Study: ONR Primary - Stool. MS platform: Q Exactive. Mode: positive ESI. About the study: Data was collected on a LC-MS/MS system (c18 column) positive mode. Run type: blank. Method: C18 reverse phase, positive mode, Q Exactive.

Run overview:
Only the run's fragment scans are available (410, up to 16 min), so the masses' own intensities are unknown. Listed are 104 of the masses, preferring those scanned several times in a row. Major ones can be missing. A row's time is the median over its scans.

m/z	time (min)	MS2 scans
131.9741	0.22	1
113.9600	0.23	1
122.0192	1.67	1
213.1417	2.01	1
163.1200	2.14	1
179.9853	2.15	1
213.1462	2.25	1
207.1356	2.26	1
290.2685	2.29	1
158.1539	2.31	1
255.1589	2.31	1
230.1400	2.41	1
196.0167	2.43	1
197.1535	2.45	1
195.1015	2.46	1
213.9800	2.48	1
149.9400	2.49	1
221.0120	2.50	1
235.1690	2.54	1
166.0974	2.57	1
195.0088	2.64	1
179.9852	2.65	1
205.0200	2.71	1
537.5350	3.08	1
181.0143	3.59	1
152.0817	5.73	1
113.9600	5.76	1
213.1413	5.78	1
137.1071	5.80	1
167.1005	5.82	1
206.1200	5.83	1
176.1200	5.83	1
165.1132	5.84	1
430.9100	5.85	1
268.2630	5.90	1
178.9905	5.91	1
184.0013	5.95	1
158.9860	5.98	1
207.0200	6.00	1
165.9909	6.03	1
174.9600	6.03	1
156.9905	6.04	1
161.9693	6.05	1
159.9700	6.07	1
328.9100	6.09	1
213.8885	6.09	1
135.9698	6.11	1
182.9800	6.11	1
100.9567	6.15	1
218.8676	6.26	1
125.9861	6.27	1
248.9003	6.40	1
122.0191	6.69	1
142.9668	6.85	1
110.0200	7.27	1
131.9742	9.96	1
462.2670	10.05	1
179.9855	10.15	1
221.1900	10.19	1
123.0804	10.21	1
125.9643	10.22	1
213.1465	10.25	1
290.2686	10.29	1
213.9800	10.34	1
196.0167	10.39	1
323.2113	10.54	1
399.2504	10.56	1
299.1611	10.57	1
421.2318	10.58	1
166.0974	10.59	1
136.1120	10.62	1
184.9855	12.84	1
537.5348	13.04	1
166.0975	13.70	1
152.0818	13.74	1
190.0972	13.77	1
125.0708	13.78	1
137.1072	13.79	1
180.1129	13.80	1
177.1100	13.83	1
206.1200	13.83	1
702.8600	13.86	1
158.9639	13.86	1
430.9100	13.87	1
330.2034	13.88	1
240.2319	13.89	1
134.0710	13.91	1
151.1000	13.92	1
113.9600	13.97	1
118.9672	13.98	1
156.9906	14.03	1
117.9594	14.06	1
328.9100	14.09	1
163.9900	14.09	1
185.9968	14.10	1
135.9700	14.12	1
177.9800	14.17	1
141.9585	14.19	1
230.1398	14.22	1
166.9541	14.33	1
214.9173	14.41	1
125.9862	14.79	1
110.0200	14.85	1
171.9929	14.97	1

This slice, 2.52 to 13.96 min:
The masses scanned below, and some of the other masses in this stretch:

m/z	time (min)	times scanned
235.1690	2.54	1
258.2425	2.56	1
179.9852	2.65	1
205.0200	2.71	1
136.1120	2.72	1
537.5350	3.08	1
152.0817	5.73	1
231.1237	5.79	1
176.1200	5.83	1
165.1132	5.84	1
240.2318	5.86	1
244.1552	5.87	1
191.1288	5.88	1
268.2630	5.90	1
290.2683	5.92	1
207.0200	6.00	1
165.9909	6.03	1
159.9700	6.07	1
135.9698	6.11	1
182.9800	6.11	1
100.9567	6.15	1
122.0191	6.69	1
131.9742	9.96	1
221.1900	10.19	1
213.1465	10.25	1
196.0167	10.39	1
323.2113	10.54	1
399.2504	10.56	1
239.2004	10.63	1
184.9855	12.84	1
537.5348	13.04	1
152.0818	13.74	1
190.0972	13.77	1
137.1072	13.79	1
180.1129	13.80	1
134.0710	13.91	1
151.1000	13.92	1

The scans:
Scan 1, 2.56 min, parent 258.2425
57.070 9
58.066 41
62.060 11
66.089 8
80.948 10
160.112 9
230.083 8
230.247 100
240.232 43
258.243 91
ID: C15H32NO2+; most likely C15H31NO2 as [M+H]+. No structure assigned.
Peak assignments: 258.243 = C15H32NO2+ precursor; 240.232 = C15H30NO+; 230.247 = C14H32NO+; 62.060 = C2H8NO+; 58.066 = C3H8N+; 57.070 = C4H9+
Possible structures for C15H31NO2 [M+H]+ (probability): CCCCCCCCCCCCN(C=O)CCO (in silico): 0.20; other: 0.80

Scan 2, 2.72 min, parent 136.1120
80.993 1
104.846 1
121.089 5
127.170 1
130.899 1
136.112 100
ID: Composition C9H14N+; not identified further.
Peak assignments: 136.112 = C9H14N+ precursor; 121.089 = C8H11N+•

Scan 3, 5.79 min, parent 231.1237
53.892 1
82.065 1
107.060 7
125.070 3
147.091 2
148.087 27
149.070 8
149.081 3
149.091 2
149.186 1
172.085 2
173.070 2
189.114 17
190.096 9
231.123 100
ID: Composition C12H15N4O+; not identified further.
Peak assignments: 231.123 = C12H15N4O+ precursor; 189.114 = C10H13N4+; 149.070 = C8H9N2O+; 148.087 = C8H10N3+; 147.091 = C9H11N2+; 125.070 = C6H9N2O+; 107.060 = C6H7N2+; 82.065 = C5H8N+

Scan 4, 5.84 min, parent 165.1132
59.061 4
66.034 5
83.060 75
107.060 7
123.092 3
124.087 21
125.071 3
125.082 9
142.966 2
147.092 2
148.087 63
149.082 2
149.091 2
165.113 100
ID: Composition C8H13N4+; not identified further.
Peak assignments: 165.113 = C8H13N4+ precursor; 148.087 = C8H10N3+; 125.082 = C5H9N4+; 124.087 = C6H10N3+; 123.092 = C7H11N2+; 107.060 = C6H7N2+; 83.060 = C4H7N2+; 66.034 = C4H4N+; 59.061 = C2H7N2+

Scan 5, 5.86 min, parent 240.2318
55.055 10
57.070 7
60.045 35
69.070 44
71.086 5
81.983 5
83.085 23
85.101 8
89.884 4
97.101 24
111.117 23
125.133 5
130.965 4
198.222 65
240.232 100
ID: Composition C15H30NO+; not identified further.
Peak assignments: 240.232 = C15H30NO+ precursor; 198.222 = C13H28N+; 125.133 = C9H17+; 111.117 = C8H15+; 97.101 = C7H13+; 85.101 = C6H13+; 83.085 = C6H11+; 71.086 = C5H11+; 69.070 = C5H9+; 60.045 = C2H6NO+; 57.070 = C4H9+; 55.055 = C4H7+

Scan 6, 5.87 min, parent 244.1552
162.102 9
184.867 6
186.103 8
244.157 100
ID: Composition C13H18N5+; not identified further. This ion alone may not settle the call.
Peak assignments: 244.157 = C13H18N5+ precursor; 186.103 = C11H12N3+; 162.102 = C9H12N3+

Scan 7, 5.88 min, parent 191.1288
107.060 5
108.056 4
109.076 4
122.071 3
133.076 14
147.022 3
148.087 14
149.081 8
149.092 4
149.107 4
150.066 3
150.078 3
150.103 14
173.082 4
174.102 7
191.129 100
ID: Composition C10H15N4+; not identified further.
Peak assignments: 191.129 = C10H15N4+ precursor; 174.102 = C10H12N3+; 150.103 = C8H12N3+; 149.107 = C9H13N2+; 148.087 = C8H10N3+; 133.076 = C8H9N2+; 122.071 = C6H8N3+; 109.076 = C6H9N2+; 108.056 = C5H6N3+; 107.060 = C6H7N2+

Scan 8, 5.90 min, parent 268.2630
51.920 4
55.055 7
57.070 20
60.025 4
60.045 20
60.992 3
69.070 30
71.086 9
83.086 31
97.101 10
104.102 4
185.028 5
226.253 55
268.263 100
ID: Composition C17H34NO+; not identified further.
Peak assignments: 268.263 = C17H34NO+ precursor; 226.253 = C15H32N+; 97.101 = C7H13+; 83.086 = C6H11+; 71.086 = C5H11+; 69.070 = C5H9+; 60.045 = C2H6NO+; 57.070 = C4H9+; 55.055 = C4H7+

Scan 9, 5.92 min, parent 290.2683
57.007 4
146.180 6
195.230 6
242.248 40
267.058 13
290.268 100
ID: Composition C16H36NO3+; not identified further.
Peak assignments: 290.268 = C16H36NO3+ precursor; 242.248 = C15H32NO+

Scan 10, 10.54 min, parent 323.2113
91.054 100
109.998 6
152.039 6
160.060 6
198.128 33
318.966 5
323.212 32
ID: C21H27N2O+; most likely C21H26N2O as [M+H]+. No structure assigned.
Peak assignments: 323.212 = C21H27N2O+ precursor; 198.128 = C14H16N+; 91.054 = C7H7+
Possible structures for C21H26N2O [M+H]+ (probability): CCC(=O)N(c1ccccc1)C1CCN(Cc2ccccc2)CC1: 0.33; 3-Cyclohexyl-1,1-dibenzylurea, O=C(NC1CCCCC1)N(Cc1ccccc1)Cc1ccccc1: 0.05; other: 0.62

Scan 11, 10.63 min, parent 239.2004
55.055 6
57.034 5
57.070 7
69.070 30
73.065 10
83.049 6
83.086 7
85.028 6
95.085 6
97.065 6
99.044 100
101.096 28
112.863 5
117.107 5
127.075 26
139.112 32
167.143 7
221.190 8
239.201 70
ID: Composition C15H27O2+; not identified further.
Peak assignments: 239.201 = C15H27O2+ precursor; 221.190 = C15H25O+; 167.143 = C11H19O+; 139.112 = C9H15O+; 127.075 = C7H11O2+; 101.096 = C6H13O+; 99.044 = C5H7O2+; 97.065 = C6H9O+; 95.085 = C7H11+; 85.028 = C4H5O2+; 83.086 = C6H11+; 83.049 = C5H7O+; 73.065 = C4H9O+; 69.070 = C5H9+; 57.070 = C4H9+; 57.034 = C3H5O+; 55.055 = C4H7+

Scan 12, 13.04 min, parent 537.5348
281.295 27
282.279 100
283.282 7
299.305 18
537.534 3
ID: C34H69N2O2+; most likely C34H68N2O2 as [M+H]+. No structure assigned. Likely class: Fatty Acyls.
Peak assignments: 537.534 = C34H69N2O2+ precursor; 299.305 = C18H39N2O+; 282.279 = C18H36NO+; 281.295 = C18H37N2+
Possible structures for C34H68N2O2 [M+H]+ (probability): N-[2-(hexadecanoylamino)ethyl]hexadecanamide, CCCCCCCCCCCCCCCC(=O)NCCNC(=O)CCCCCCCCCCCCCCC: 0.54; other: 0.46

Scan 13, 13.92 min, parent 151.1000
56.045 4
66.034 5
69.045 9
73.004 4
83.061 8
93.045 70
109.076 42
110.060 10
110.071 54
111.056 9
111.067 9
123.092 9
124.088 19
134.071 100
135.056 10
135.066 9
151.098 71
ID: Composition C7H11N4+; not identified further.
Peak assignments: 151.098 = C7H11N4+ precursor; 135.066 = C6H7N4+; 134.071 = C7H8N3+; 124.088 = C6H10N3+; 111.067 = C4H7N4+; 110.071 = C5H8N3+; 109.076 = C6H9N2+; 93.045 = C5H5N2+; 83.061 = C4H7N2+; 69.045 = C3H5N2+; 66.034 = C4H4N+

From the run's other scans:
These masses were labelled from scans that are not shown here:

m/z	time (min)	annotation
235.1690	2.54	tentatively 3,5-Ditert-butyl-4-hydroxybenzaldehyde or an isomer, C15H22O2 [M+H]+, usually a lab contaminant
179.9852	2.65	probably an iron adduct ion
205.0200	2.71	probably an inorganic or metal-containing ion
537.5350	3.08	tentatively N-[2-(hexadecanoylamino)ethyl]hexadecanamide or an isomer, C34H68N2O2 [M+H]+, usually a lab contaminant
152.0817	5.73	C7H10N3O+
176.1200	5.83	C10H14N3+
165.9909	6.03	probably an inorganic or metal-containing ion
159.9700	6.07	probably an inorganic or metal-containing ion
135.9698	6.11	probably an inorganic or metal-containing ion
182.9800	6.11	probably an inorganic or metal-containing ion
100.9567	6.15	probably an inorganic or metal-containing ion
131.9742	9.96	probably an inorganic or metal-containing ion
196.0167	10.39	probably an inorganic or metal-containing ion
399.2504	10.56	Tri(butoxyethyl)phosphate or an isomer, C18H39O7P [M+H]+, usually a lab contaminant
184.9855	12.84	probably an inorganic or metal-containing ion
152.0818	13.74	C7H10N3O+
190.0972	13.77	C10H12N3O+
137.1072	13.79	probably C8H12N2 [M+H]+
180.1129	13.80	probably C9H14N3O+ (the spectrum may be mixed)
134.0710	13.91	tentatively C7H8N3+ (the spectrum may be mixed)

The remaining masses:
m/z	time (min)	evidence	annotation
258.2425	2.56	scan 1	probably C15H31NO2 [M+H]+
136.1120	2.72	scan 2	C9H14N+
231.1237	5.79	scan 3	C12H15N4O+
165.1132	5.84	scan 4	C8H13N4+
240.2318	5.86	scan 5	C15H30NO+
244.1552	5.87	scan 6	probably C13H18N5+
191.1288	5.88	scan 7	C10H15N4+
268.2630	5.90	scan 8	C17H34NO+
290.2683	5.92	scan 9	C16H36NO3+
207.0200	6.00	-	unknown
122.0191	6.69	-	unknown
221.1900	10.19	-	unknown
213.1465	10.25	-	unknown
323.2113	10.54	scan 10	probably C21H26N2O [M+H]+
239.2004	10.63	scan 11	C15H27O2+
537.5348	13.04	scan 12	probably C34H68N2O2 [M+H]+
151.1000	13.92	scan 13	C7H11N4+